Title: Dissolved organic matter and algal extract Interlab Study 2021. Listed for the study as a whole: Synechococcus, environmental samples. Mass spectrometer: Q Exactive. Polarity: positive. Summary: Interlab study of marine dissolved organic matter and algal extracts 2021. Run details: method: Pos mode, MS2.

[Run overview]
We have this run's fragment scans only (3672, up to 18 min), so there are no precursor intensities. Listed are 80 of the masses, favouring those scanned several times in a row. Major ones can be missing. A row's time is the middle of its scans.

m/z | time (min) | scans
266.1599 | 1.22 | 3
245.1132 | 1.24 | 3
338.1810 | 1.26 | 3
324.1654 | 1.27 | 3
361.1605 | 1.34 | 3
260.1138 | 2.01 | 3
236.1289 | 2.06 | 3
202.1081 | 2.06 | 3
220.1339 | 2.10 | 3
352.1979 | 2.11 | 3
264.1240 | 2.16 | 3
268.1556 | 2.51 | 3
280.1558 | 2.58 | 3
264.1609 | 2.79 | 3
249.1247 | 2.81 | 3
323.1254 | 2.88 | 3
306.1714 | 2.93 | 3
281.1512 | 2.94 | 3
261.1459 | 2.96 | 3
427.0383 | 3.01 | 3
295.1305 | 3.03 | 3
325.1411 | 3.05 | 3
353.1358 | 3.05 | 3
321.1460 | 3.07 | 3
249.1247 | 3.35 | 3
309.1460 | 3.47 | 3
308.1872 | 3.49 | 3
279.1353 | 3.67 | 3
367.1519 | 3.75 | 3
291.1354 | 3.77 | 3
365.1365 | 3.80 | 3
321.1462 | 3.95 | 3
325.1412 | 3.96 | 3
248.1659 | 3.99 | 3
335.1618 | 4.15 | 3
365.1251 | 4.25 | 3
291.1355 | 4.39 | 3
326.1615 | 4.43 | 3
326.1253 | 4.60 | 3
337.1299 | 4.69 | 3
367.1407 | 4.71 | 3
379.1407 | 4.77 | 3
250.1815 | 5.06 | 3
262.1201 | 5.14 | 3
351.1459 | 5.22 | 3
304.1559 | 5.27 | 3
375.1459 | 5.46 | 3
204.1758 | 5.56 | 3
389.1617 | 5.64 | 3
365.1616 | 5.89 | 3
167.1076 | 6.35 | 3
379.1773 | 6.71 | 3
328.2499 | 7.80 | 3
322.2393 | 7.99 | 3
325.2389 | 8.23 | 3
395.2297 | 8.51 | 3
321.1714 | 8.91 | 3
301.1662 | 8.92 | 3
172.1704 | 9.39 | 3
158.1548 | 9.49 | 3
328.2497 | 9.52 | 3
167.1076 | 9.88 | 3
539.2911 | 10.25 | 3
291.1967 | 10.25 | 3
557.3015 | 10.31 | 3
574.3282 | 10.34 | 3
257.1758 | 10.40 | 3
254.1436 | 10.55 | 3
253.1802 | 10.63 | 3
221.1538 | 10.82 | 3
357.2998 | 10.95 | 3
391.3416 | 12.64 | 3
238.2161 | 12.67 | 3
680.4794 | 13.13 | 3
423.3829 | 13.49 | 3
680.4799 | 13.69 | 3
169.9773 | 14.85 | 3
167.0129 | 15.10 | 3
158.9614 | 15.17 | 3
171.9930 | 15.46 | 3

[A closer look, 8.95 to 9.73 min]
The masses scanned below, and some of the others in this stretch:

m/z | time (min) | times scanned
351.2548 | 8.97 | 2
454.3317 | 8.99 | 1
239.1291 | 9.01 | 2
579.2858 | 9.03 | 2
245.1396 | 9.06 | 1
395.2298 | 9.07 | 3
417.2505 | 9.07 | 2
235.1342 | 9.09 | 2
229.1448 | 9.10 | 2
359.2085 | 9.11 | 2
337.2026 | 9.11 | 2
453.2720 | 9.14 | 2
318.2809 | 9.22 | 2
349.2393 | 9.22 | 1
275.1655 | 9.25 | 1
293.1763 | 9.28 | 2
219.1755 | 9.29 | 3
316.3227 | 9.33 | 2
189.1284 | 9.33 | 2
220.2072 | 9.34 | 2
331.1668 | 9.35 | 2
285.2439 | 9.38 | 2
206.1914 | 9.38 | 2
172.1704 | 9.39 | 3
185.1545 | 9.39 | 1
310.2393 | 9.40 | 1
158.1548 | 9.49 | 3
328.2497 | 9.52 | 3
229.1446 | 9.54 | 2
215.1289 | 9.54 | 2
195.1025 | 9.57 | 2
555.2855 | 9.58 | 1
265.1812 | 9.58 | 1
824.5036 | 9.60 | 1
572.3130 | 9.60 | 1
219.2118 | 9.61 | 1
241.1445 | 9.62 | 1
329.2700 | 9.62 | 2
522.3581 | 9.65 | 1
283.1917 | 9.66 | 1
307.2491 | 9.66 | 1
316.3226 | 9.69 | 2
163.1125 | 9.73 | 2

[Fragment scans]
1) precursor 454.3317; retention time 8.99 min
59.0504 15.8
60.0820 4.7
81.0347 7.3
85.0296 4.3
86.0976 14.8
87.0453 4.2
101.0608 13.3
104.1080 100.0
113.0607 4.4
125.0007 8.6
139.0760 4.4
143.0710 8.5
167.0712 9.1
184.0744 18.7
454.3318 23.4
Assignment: Probably LPC O-14:0, C22H48NO6P, as [M+H]+. (p = 0.82).
Peak assignments: m/z 59.0504 C3H7O+; m/z 60.0820 C3H10N+; m/z 81.0347 C5H5O+; m/z 85.0296 C4H5O2+; m/z 86.0976 C5H12N+; m/z 87.0453 C4H7O2+; m/z 101.0608 C5H9O2+; m/z 104.1080 C5H14NO+; m/z 113.0607 C6H9O2+; m/z 125.0007 C2H6O4P+; m/z 139.0760 C8H11O2+; m/z 143.0710 C7H11O3+; m/z 167.0712 C9H11O3+; m/z 184.0744 C5H15NO4P+; m/z 454.3318 C22H49NO6P+ precursor

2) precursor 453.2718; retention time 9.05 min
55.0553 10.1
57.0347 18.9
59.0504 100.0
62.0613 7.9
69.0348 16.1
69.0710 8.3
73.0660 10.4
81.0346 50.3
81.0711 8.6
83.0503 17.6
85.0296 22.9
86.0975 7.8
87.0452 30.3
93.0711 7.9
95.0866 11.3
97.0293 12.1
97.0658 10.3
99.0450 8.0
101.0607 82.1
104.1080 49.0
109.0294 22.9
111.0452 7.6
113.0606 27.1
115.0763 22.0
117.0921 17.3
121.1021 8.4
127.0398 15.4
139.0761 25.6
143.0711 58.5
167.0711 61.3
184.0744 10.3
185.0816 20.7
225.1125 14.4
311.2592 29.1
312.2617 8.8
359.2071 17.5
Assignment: C21H41O10+; most likely C21H40O10 as [M+H]+. No structure assigned. (p = 0.75).
Peak assignments: m/z 55.0553 C4H7+; m/z 57.0347 C3H5O+; m/z 59.0504 C3H7O+; m/z 69.0348 C4H5O+; m/z 69.0710 C5H9+; m/z 73.0660 C4H9O+; m/z 81.0346 C5H5O+; m/z 81.0711 C6H9+; m/z 83.0503 C5H7O+; m/z 85.0296 C4H5O2+; m/z 87.0452 C4H7O2+; m/z 93.0711 C7H9+; m/z 95.0866 C7H11+; m/z 97.0293 C5H5O2+; m/z 97.0658 C6H9O+; m/z 99.0450 C5H7O2+; m/z 101.0607 C5H9O2+; m/z 109.0294 C6H5O2+; m/z 111.0452 C6H7O2+; m/z 113.0606 C6H9O2+; m/z 115.0763 C6H11O2+; m/z 117.0921 C6H13O2+; m/z 127.0398 C6H7O3+; m/z 139.0761 C8H11O2+; m/z 143.0711 C7H11O3+; m/z 167.0711 C9H11O3+; m/z 185.0816 C9H13O4+; m/z 225.1125 C12H17O4+; m/z 311.2592 C19H35O3+ (C2H6O7 lost); m/z 359.2071 C18H31O7+

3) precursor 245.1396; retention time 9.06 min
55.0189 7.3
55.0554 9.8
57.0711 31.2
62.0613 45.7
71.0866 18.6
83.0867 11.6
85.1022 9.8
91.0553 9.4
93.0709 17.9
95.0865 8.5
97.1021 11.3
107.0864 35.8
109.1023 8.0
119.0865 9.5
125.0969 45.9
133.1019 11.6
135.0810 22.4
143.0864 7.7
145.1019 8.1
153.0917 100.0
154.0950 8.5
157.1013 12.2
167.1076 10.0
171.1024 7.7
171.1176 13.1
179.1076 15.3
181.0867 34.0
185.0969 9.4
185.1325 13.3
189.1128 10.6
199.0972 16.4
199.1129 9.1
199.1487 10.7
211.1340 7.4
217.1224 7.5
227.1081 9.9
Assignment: C12H21O5+; most likely C12H20O5 as [M+H]+. No structure assigned. (p = 0.90).
Peak assignments: m/z 55.0189 C3H3O+ (C9H18O4 lost); m/z 55.0554 C4H7+ (C8H14O5 lost); m/z 57.0711 C4H9+ (C8H12O5 lost); m/z 71.0866 C5H11+ (C7H10O5 lost); m/z 83.0867 C6H11+ (C6H10O5 lost); m/z 85.1022 C6H13+ (C6H8O5 lost); m/z 91.0553 C7H7+; m/z 93.0709 C7H9+ (C5H12O5 lost); m/z 95.0865 C7H11+ (C5H10O5 lost); m/z 97.1021 C7H13+ (C5H8O5 lost); m/z 107.0864 C8H11+ (C4H10O5 lost); m/z 109.1023 C8H13+ (C4H8O5 lost); m/z 119.0865 C9H11+; m/z 125.0969 C8H13O+ (C4H8O4 lost); m/z 143.0864 C11H11+; m/z 145.1019 C11H13+; m/z 153.0917 C9H13O2+ (C3H8O3 lost); m/z 167.1076 C10H15O2+ (C2H6O3 lost); m/z 171.1024 C9H15O3+ (C3H6O2 lost); m/z 179.1076 C11H15O2+; m/z 181.0867 C10H13O3+; m/z 189.1128 C9H17O4+ (C3H4O lost); m/z 199.0972 C10H15O4+ (C2H6O lost)

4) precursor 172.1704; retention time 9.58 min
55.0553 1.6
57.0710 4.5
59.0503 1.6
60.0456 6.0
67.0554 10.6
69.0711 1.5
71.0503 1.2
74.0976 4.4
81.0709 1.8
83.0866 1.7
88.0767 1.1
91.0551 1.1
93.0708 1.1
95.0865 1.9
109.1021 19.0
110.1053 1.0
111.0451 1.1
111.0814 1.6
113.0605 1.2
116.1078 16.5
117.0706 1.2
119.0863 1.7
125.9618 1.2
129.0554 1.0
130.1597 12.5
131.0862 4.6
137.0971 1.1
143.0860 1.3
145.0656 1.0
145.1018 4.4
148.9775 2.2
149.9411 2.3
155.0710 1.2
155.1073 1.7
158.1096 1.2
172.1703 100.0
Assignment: C10H22NO+; most likely C10H21NO as [M+H]+. No structure assigned. (p = 0.99).
Structure candidates for C10H21NO [M+H]+, most likely first: N,N-Dibutylacetamide, CCCCN(CCCC)C(C)=O 0.10; something else 0.90
Peak assignments: m/z 55.0553 C4H7+ (C6H15NO lost); m/z 57.0710 C4H9+ (C6H13NO lost); m/z 59.0503 C3H7O+ (C7H15N lost); m/z 60.0456 C2H6NO+ (C8H16 lost); m/z 67.0554 C5H7+; m/z 69.0711 C5H9+ (C5H13NO lost); m/z 71.0503 C4H7O+ (C6H15N lost); m/z 74.0976 C4H12N+ (C6H10O lost); m/z 81.0709 C6H9+; m/z 83.0866 C6H11+ (C4H11NO lost); m/z 88.0767 C4H10NO+ (C6H12 lost); m/z 93.0708 C7H9+; m/z 95.0865 C7H11+; m/z 109.1021 C8H13+; m/z 116.1078 C6H14NO+ (C4H8 lost); m/z 130.1597 C8H20N+ (C2H2O lost); m/z 172.1703 C10H22NO+ precursor

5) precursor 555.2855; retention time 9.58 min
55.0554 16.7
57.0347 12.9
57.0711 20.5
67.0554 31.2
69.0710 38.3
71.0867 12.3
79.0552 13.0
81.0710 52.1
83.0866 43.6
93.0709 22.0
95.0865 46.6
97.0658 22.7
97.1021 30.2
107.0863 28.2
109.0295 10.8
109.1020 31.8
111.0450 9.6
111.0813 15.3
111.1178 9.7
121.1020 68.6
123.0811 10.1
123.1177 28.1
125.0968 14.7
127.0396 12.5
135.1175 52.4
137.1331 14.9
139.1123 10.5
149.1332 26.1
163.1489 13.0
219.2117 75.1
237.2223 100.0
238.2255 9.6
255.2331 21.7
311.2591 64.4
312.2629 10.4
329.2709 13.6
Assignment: C25H47O11S+; most likely C25H46O11S as [M+H]+. No structure assigned. (p = 0.86). Likely class: Glycerolipids.
Peak assignments: m/z 55.0554 C4H7+; m/z 57.0347 C3H5O+; m/z 57.0711 C4H9+; m/z 67.0554 C5H7+; m/z 69.0710 C5H9+; m/z 71.0867 C5H11+; m/z 79.0552 C6H7+; m/z 81.0710 C6H9+; m/z 83.0866 C6H11+; m/z 93.0709 C7H9+; m/z 95.0865 C7H11+; m/z 97.0658 C6H9O+; m/z 97.1021 C7H13+; m/z 107.0863 C8H11+; m/z 109.0295 C6H5O2+; m/z 109.1020 C8H13+; m/z 111.0450 C6H7O2+; m/z 111.0813 C7H11O+; m/z 111.1178 C8H15+; m/z 123.1177 C9H15+; m/z 125.0968 C8H13O+; m/z 127.0396 C6H7O3+; m/z 135.1175 C10H15+; m/z 137.1331 C10H17+; m/z 139.1123 C9H15O+; m/z 149.1332 C11H17+; m/z 163.1489 C12H19+; m/z 219.2117 C16H27+; m/z 237.2223 C16H29O+; m/z 255.2331 C16H31O2+; m/z 311.2591 C19H35O3+; m/z 329.2709 C19H37O4+

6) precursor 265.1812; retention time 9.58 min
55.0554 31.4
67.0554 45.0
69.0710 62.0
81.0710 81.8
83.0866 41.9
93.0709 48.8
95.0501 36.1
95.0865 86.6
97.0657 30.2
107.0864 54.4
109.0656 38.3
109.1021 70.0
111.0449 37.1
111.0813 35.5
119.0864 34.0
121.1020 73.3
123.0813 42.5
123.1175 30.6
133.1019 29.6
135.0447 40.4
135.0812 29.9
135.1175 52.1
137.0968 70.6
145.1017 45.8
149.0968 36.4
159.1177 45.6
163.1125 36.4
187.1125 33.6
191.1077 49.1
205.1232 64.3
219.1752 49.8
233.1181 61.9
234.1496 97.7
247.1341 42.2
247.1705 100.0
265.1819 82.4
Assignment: Ion formula C16H25O3+; adduct and structure open. (p = 0.96).
Peak assignments: m/z 55.0554 C4H7+; m/z 67.0554 C5H7+ (C11H18O3 lost); m/z 69.0710 C5H9+ (C11H16O3 lost); m/z 81.0710 C6H9+ (C10H16O3 lost); m/z 83.0866 C6H11+ (C10H14O3 lost); m/z 93.0709 C7H9+ (C9H16O3 lost); m/z 95.0501 C6H7O+ (C10H18O2 lost); m/z 95.0865 C7H11+ (C9H14O3 lost); m/z 97.0657 C6H9O+ (C10H16O2 lost); m/z 107.0864 C8H11+ (C8H14O3 lost); m/z 109.0656 C7H9O+ (C9H16O2 lost); m/z 109.1021 C8H13+ (C8H12O3 lost); m/z 111.0449 C6H7O2+ (C10H18O lost); m/z 111.0813 C7H11O+ (C9H14O2 lost); m/z 119.0864 C9H11+ (C7H14O3 lost); m/z 123.1175 C9H15+ (C7H10O3 lost); m/z 135.0447 C8H7O2+ (C8H18O lost); m/z 135.1175 C10H15+ (C6H10O3 lost); m/z 137.0968 C9H13O+ (C7H12O2 lost); m/z 145.1017 C11H13+ (C5H12O3 lost); m/z 149.0968 C10H13O+ (C6H12O2 lost); m/z 159.1177 C12H15+ (C4H10O3 lost); m/z 163.1125 C11H15O+ (C5H10O2 lost); m/z 187.1125 C13H15O+; m/z 191.1077 C12H15O2+ (C4H10O lost); m/z 205.1232 C13H17O2+ (C3H8O lost); m/z 219.1752 C15H23O+ (CH2O2 lost); m/z 247.1705 C16H23O2+ (H2O lost); m/z 265.1819 C16H25O3+ precursor

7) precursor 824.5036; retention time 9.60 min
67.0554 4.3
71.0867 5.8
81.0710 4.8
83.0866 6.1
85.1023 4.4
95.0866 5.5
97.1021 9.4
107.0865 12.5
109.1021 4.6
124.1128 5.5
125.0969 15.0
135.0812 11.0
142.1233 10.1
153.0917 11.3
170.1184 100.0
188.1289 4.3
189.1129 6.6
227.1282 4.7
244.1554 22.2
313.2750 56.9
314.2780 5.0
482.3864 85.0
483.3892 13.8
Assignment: C40H74NO16+; most likely C40H73NO16 as [M+H]+. No structure assigned. (p = 0.84).
Peak assignments: m/z 67.0554 C5H7+; m/z 71.0867 C5H11+; m/z 81.0710 C6H9+; m/z 83.0866 C6H11+; m/z 85.1023 C6H13+; m/z 95.0866 C7H11+; m/z 97.1021 C7H13+; m/z 107.0865 C8H11+; m/z 109.1021 C8H13+; m/z 124.1128 C8H14N+; m/z 125.0969 C8H13O+; m/z 142.1233 C8H16NO+; m/z 153.0917 C9H13O2+; m/z 170.1184 C9H16NO2+; m/z 188.1289 C9H18NO3+; m/z 189.1129 C9H17O4+; m/z 227.1282 C12H19O4+; m/z 244.1554 C12H22NO4+; m/z 313.2750 C19H37O3+; m/z 482.3864 C28H52NO5+

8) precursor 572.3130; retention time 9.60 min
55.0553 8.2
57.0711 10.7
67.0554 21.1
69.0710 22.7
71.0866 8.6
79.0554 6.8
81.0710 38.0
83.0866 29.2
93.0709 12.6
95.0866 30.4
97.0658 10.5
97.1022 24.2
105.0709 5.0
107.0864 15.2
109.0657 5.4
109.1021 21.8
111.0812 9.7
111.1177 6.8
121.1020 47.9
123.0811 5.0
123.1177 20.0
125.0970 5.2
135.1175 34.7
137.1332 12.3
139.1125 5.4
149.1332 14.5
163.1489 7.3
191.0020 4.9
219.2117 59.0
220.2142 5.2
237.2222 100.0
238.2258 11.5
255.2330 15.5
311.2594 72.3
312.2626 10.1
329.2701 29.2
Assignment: Elutes with scan 5, and together they fit one molecule, C25H46O11S, as [M+H]+ there and [M+NH4]+ here. Probably SQMG 16:1, C25H46O11S, as [M+NH4]+. (p = 0.78).
Peak assignments: m/z 55.0553 C4H7+; m/z 57.0711 C4H9+; m/z 67.0554 C5H7+; m/z 69.0710 C5H9+; m/z 71.0866 C5H11+; m/z 79.0554 C6H7+; m/z 81.0710 C6H9+; m/z 83.0866 C6H11+; m/z 93.0709 C7H9+; m/z 95.0866 C7H11+; m/z 97.0658 C6H9O+; m/z 97.1022 C7H13+; m/z 105.0709 C8H9+; m/z 107.0864 C8H11+; m/z 109.0657 C7H9O+; m/z 109.1021 C8H13+; m/z 111.0812 C7H11O+; m/z 111.1177 C8H15+; m/z 123.1177 C9H15+; m/z 125.0970 C8H13O+; m/z 135.1175 C10H15+; m/z 137.1332 C10H17+; m/z 139.1125 C9H15O+; m/z 149.1332 C11H17+; m/z 163.1489 C12H19+; m/z 191.0020 C6H7O5S+; m/z 219.2117 C16H27+; m/z 237.2222 C16H29O+; m/z 255.2330 C16H31O2+; m/z 311.2594 C19H35O3+; m/z 329.2701 C19H37O4+

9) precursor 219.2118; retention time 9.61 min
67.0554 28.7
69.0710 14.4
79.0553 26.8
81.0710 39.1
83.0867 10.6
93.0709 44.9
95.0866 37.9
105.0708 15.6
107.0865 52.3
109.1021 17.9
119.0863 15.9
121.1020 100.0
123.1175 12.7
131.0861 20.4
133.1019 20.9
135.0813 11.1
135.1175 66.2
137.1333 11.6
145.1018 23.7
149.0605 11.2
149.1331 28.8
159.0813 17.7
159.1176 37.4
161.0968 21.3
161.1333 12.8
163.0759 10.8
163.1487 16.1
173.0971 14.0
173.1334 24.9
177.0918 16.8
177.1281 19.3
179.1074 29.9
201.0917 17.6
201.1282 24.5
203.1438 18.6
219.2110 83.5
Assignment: Ion formula C16H27+; adduct and structure open. (p = 1.00).
Peak assignments: m/z 67.0554 C5H7+ (C11H20 lost); m/z 69.0710 C5H9+ (C11H18 lost); m/z 79.0553 C6H7+ (C10H20 lost); m/z 81.0710 C6H9+ (C10H18 lost); m/z 83.0867 C6H11+ (C10H16 lost); m/z 93.0709 C7H9+ (C9H18 lost); m/z 95.0866 C7H11+ (C9H16 lost); m/z 105.0708 C8H9+ (C8H18 lost); m/z 107.0865 C8H11+ (C8H16 lost); m/z 109.1021 C8H13+ (C8H14 lost); m/z 119.0863 C9H11+ (C7H16 lost); m/z 123.1175 C9H15+ (C7H12 lost); m/z 135.1175 C10H15+ (C6H12 lost); m/z 137.1333 C10H17+ (C6H10 lost); m/z 149.1331 C11H17+ (C5H10 lost); m/z 161.1333 C12H17+ (C4H10 lost); m/z 163.1487 C12H19+ (C4H8 lost); m/z 219.2110 C16H27+ precursor

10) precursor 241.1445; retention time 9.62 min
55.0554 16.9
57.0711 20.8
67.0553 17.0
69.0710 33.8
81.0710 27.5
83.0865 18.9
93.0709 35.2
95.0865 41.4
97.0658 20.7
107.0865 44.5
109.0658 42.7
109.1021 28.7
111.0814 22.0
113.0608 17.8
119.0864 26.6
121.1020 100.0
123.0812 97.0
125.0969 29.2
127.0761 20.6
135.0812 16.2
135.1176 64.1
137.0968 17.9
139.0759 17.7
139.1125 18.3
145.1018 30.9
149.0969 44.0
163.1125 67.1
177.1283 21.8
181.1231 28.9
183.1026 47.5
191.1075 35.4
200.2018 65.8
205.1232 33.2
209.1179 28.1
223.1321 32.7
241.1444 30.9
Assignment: Ion formula C13H21O4+; adduct and structure open. (p = 1.00).
Peak assignments: m/z 55.0554 C4H7+ (C9H14O4 lost); m/z 57.0711 C4H9+ (C9H12O4 lost); m/z 67.0553 C5H7+ (C8H14O4 lost); m/z 69.0710 C5H9+ (C8H12O4 lost); m/z 81.0710 C6H9+ (C7H12O4 lost); m/z 83.0865 C6H11+ (C7H10O4 lost); m/z 93.0709 C7H9+ (C6H12O4 lost); m/z 95.0865 C7H11+ (C6H10O4 lost); m/z 97.0658 C6H9O+ (C7H12O3 lost); m/z 107.0865 C8H11+ (C5H10O4 lost); m/z 109.0658 C7H9O+ (C6H12O3 lost); m/z 109.1021 C8H13+ (C5H8O4 lost); m/z 111.0814 C7H11O+ (C6H10O3 lost); m/z 113.0608 C6H9O2+ (C7H12O2 lost); m/z 119.0864 C9H11+ (C4H10O4 lost); m/z 125.0969 C8H13O+ (C5H8O3 lost); m/z 127.0761 C7H11O2+ (C6H10O2 lost); m/z 135.1176 C10H15+ (C3H6O4 lost); m/z 137.0968 C9H13O+ (C4H8O3 lost); m/z 139.0759 C8H11O2+ (C5H10O2 lost); m/z 139.1125 C9H15O+ (C4H6O3 lost); m/z 145.1018 C11H13+; m/z 149.0969 C10H13O+ (C3H8O3 lost); m/z 163.1125 C11H15O+ (C2H6O3 lost); m/z 177.1283 C12H17O+ (CH2O2 + H2O lost); m/z 181.1231 C11H17O2+ (C2H4O2 lost); m/z 183.1026 C10H15O3+ (C3H6O lost); m/z 191.1075 C12H15O2+; m/z 205.1232 C13H17O2+ (2 H2O lost); m/z 209.1179 C12H17O3+ (CH4O lost); m/z 241.1444 C13H21O4+ precursor

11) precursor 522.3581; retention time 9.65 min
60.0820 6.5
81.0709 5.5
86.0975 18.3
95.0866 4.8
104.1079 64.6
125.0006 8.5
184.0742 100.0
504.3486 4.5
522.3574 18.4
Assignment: lysophosphatidylcholine; LPC 18:1; C26H52NO7P; [M+H]+.
Peak assignments: m/z 60.0820 C3H10N+; m/z 81.0709 C6H9+; m/z 86.0975 C5H12N+; m/z 95.0866 C7H11+; m/z 104.1079 C5H14NO+; m/z 125.0006 C2H6O4P+; m/z 184.0742 C5H15NO4P+; m/z 504.3486 C26H51NO6P+ (H2O lost); m/z 522.3574 C26H53NO7P+ precursor

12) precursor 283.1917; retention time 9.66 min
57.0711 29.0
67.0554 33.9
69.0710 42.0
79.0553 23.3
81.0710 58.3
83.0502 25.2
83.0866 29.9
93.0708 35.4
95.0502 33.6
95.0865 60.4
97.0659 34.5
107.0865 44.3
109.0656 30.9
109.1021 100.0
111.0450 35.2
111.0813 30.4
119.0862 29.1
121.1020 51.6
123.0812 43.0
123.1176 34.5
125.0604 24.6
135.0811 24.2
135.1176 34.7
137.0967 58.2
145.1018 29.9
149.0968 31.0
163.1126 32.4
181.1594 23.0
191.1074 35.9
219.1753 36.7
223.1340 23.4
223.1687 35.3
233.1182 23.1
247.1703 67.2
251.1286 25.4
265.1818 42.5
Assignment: C16H27O4+; most likely C16H26O4 as [M+H]+. No structure assigned. (p = 0.76).
Peak assignments: m/z 57.0711 C4H9+; m/z 67.0554 C5H7+; m/z 69.0710 C5H9+; m/z 79.0553 C6H7+; m/z 81.0710 C6H9+; m/z 83.0502 C5H7O+; m/z 83.0866 C6H11+; m/z 93.0708 C7H9+ (C9H18O4 lost); m/z 95.0502 C6H7O+ (C10H20O3 lost); m/z 95.0865 C7H11+ (C9H16O4 lost); m/z 97.0659 C6H9O+ (C10H18O3 lost); m/z 107.0865 C8H11+ (C8H16O4 lost); m/z 109.0656 C7H9O+ (C9H18O3 lost); m/z 109.1021 C8H13+ (C8H14O4 lost); m/z 111.0450 C6H7O2+ (C10H20O2 lost); m/z 111.0813 C7H11O+ (C9H16O3 lost); m/z 119.0862 C9H11+ (C7H16O4 lost); m/z 123.1176 C9H15+ (C7H12O4 lost); m/z 125.0604 C7H9O2+ (C9H18O2 lost); m/z 135.1176 C10H15+ (C6H12O4 lost); m/z 137.0967 C9H13O+ (C7H14O3 lost); m/z 145.1018 C11H13+; m/z 149.0968 C10H13O+ (C6H14O3 lost); m/z 163.1126 C11H15O+ (C5H12O3 lost); m/z 181.1594 C12H21O+ (C4H6O3 lost); m/z 219.1753 C15H23O+ (CH2O2 + H2O lost); m/z 223.1340 C13H19O3+ (C3H8O lost); m/z 247.1703 C16H23O2+ (2 H2O lost); m/z 265.1818 C16H25O3+ (H2O lost)

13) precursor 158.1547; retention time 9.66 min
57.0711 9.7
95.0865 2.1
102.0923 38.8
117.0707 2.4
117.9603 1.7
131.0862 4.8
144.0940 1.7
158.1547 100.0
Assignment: C9H20NO+; most likely C9H19NO as [M+H]+. No structure assigned. This scan alone may not settle the call. (p = 0.90).
Peak assignments: m/z 57.0711 C4H9+ (C5H11NO lost); m/z 95.0865 C7H11+; m/z 102.0923 C5H12NO+ (C4H8 lost); m/z 158.1547 C9H20NO+ precursor

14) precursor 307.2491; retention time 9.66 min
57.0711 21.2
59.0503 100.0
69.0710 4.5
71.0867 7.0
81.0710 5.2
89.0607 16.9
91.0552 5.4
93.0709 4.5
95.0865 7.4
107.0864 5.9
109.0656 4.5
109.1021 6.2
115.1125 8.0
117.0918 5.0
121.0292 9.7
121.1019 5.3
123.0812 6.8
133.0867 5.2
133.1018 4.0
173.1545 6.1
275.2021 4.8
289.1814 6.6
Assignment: C16H35O5+; most likely C16H34O5 as [M+H]+. No structure assigned. (p = 0.97).
Structure candidates for C16H34O5 [M+H]+, most likely first: 3-[3-[3-(3-butoxypropoxy)propoxy]propoxy]propan-1-ol, CCCCOCCCOCCCOCCCOCCCO 0.23; CCCCOCC(C)OCC(C)OCC(C)OCC(C)O 0.14; something else 0.63
Peak assignments: m/z 57.0711 C4H9+; m/z 59.0503 C3H7O+; m/z 69.0710 C5H9+; m/z 71.0867 C5H11+; m/z 81.0710 C6H9+; m/z 89.0607 C4H9O2+; m/z 91.0552 C7H7+; m/z 93.0709 C7H9+; m/z 95.0865 C7H11+; m/z 107.0864 C8H11+; m/z 109.0656 C7H9O+; m/z 109.1021 C8H13+; m/z 115.1125 C7H15O+ (C9H20O4 lost); m/z 117.0918 C6H13O2+ (C10H22O3 lost); m/z 173.1545 C10H21O2+ (C6H14O3 lost)

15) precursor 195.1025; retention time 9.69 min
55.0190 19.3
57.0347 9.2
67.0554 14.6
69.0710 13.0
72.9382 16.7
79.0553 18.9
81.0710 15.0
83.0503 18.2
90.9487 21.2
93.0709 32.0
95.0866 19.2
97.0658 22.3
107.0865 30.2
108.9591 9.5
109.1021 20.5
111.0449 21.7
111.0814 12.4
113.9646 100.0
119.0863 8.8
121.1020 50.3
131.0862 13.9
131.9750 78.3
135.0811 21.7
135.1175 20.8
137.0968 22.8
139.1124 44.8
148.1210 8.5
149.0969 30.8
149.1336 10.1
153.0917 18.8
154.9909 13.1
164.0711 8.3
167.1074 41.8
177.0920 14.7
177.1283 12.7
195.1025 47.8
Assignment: Ion formula C11H15O3+; adduct and structure open. (p = 0.99).
Peak assignments: m/z 55.0190 C3H3O+ (C8H12O2 lost); m/z 57.0347 C3H5O+ (C8H10O2 lost); m/z 67.0554 C5H7+ (C6H8O3 lost); m/z 69.0710 C5H9+ (C6H6O3 lost); m/z 79.0553 C6H7+ (C5H8O3 lost); m/z 81.0710 C6H9+ (C5H6O3 lost); m/z 83.0503 C5H7O+ (C6H8O2 lost); m/z 93.0709 C7H9+ (C4H6O3 lost); m/z 95.0866 C7H11+ (C4H4O3 lost); m/z 97.0658 C6H9O+ (C5H6O2 lost); m/z 107.0865 C8H11+ (C3H4O3 lost); m/z 109.1021 C8H13+ (C3H2O3 lost); m/z 111.0449 C6H7O2+ (C5H8O lost); m/z 111.0814 C7H11O+ (C4H4O2 lost); m/z 119.0863 C9H11+ (C2H4O3 lost); m/z 131.0862 C10H11+ (CH2O2 + H2O lost); m/z 137.0968 C9H13O+ (C2H2O2 lost); m/z 139.1124 C9H15O+ (C2O2 lost); m/z 149.0969 C10H13O+ (CH2O2 lost); m/z 153.0917 C9H13O2+ (C2H2O lost); m/z 167.1074 C10H15O2+ (CO lost); m/z 177.0920 C11H13O2+ (H2O lost); m/z 195.1025 C11H15O3+ precursor

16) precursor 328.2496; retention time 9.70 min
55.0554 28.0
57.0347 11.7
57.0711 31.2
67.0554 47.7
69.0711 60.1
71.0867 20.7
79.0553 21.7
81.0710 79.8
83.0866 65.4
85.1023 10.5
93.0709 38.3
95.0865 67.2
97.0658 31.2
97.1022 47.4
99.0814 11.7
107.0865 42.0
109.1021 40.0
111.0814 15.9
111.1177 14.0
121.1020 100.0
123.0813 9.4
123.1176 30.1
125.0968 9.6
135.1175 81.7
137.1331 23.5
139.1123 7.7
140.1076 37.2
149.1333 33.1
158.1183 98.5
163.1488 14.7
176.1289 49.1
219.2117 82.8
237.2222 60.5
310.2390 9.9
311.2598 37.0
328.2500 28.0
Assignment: C18H34NO4+; most likely C18H33NO4 as [M+H]+. No structure assigned. (p = 0.78).
Peak assignments: m/z 55.0554 C4H7+; m/z 57.0347 C3H5O+; m/z 57.0711 C4H9+; m/z 67.0554 C5H7+; m/z 69.0711 C5H9+; m/z 71.0867 C5H11+; m/z 79.0553 C6H7+; m/z 81.0710 C6H9+; m/z 83.0866 C6H11+; m/z 85.1023 C6H13+; m/z 93.0709 C7H9+; m/z 95.0865 C7H11+; m/z 97.0658 C6H9O+; m/z 97.1022 C7H13+; m/z 99.0814 C6H11O+; m/z 107.0865 C8H11+; m/z 109.1021 C8H13+; m/z 111.0814 C7H11O+; m/z 111.1177 C8H15+; m/z 123.1176 C9H15+; m/z 125.0968 C8H13O+; m/z 135.1175 C10H15+ (C8H19NO4 lost); m/z 137.1331 C10H17+ (C8H17NO4 lost); m/z 139.1123 C9H15O+ (C9H19NO3 lost); m/z 140.1076 C8H14NO+ (C10H20O3 lost); m/z 149.1333 C11H17+ (C7H17NO4 lost); m/z 158.1183 C8H16NO2+ (C10H18O2 lost); m/z 163.1488 C12H19+ (C6H15NO4 lost); m/z 176.1289 C8H18NO3+ (C10H16O lost); m/z 219.2117 C16H27+ (C2H7NO4 lost); m/z 237.2222 C16H29O+ (C2H5NO3 lost); m/z 310.2390 C18H32NO3+ (H2O lost); m/z 328.2500 C18H34NO4+ precursor

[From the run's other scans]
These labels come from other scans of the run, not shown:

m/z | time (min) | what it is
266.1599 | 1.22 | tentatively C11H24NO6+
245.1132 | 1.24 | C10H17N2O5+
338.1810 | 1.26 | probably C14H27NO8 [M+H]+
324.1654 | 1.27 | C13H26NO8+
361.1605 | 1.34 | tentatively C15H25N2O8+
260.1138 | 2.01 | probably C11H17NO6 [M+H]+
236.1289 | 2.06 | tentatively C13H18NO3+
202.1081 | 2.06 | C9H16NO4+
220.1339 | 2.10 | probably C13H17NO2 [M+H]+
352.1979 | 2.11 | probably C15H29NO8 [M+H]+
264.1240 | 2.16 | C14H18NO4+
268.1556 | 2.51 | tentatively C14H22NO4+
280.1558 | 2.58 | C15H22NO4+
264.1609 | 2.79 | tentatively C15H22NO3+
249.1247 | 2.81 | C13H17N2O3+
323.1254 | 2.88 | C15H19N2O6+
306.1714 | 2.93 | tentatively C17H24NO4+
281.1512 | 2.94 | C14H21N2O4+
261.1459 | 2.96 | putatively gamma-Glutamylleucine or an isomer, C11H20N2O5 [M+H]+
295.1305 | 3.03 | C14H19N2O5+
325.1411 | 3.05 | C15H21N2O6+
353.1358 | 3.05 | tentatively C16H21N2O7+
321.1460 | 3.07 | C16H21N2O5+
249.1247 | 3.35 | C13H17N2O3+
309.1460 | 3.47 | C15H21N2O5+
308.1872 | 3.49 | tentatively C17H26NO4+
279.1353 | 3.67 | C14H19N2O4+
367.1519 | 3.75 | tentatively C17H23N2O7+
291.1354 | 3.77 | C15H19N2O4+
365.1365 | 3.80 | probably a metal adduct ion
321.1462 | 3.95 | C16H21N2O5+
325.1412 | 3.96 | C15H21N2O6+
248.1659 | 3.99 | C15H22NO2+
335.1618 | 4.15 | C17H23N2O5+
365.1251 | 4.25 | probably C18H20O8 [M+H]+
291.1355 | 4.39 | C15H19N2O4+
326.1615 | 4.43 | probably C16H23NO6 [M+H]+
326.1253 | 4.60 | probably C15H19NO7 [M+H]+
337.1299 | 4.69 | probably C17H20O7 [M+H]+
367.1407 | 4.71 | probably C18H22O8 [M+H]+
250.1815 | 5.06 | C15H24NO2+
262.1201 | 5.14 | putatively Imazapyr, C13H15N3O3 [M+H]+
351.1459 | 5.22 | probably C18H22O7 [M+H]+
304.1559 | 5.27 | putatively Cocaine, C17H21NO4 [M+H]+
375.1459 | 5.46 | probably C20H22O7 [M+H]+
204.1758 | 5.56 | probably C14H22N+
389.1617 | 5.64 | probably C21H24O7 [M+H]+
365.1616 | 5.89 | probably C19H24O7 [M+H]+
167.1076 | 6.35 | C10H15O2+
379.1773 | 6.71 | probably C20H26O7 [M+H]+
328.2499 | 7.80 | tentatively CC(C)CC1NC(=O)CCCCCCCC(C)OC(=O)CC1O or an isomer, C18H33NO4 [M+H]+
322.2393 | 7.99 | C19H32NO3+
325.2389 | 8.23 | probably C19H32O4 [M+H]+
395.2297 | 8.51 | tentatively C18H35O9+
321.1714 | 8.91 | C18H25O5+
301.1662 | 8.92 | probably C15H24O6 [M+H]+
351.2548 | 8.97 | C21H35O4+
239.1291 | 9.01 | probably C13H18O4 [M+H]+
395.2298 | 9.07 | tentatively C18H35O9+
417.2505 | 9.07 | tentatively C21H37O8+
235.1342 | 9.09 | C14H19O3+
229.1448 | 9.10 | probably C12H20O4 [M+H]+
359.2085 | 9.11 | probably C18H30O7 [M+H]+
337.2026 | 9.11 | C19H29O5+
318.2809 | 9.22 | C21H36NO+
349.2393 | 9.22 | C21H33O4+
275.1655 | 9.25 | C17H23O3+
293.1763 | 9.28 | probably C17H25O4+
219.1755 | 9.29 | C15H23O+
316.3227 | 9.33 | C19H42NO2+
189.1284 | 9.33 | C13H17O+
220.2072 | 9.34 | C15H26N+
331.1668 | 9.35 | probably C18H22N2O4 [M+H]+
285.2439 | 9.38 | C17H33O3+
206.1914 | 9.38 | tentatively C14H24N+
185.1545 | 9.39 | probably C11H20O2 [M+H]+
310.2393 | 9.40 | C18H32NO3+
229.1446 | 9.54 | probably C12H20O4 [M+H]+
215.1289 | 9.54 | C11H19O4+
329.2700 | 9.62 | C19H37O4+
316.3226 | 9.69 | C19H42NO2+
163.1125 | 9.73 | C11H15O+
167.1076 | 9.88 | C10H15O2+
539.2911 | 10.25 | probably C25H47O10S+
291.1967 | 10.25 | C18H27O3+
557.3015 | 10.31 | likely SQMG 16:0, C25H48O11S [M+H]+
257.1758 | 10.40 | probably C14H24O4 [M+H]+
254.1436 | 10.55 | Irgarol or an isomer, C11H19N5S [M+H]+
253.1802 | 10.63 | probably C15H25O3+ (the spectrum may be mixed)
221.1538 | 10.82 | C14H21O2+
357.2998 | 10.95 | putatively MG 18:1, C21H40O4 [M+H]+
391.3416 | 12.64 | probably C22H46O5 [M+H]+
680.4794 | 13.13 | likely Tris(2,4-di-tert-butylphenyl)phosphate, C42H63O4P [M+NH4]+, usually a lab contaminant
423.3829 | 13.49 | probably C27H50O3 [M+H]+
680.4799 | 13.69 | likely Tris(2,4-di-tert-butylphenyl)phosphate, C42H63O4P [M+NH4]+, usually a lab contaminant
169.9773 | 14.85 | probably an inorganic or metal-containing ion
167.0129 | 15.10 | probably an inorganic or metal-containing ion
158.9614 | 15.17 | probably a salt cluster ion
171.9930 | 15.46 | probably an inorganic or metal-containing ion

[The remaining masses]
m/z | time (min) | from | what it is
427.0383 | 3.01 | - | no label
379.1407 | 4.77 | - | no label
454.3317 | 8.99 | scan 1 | likely LPC O-14:0, C22H48NO6P [M+H]+
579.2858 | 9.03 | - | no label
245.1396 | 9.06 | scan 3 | probably C12H20O5 [M+H]+
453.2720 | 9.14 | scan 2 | probably C21H40O10 [M+H]+
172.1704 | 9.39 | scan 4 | probably C10H21NO [M+H]+
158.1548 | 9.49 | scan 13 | probably C9H19NO [M+H]+
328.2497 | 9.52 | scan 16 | probably C18H33NO4 [M+H]+
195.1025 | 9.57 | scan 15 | C11H15O3+
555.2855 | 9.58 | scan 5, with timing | probably [M+H]+ of the molecule that gives 572.3130 (likely SQMG 16:1)
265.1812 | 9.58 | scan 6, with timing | probably [M+H-H2O]+ of the molecule that gives 283.1917 (C16H26O4)
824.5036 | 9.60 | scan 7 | probably C40H73NO16 [M+H]+
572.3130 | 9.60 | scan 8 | likely SQMG 16:1, C25H46O11S [M+NH4]+
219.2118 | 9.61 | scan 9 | C16H27+
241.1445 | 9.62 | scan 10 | C13H21O4+
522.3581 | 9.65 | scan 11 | LPC 18:1, C26H52NO7P [M+H]+
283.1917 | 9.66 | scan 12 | probably C16H26O4 [M+H]+
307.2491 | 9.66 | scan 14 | probably C16H34O5 [M+H]+
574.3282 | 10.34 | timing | probably [M+NH4]+ of the molecule that gives 557.3015 (likely SQMG 16:0)
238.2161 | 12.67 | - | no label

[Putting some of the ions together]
- At 9.60 min, 2 masses probably come from one molecule, likely SQMG 16:1 (C25H46O11S): 572.3130 [M+NH4]+ and 555.2855 [M+H]+.
- At 9.66 min, 2 masses probably come from one molecule, C16H26O4: 283.1917 [M+H]+ and 265.1812 [M+H-H2O]+.
- At 10.31 min, 2 masses probably come from one molecule, likely SQMG 16:0 (C25H48O11S): 557.3015 [M+H]+ and 574.3282 [M+NH4]+.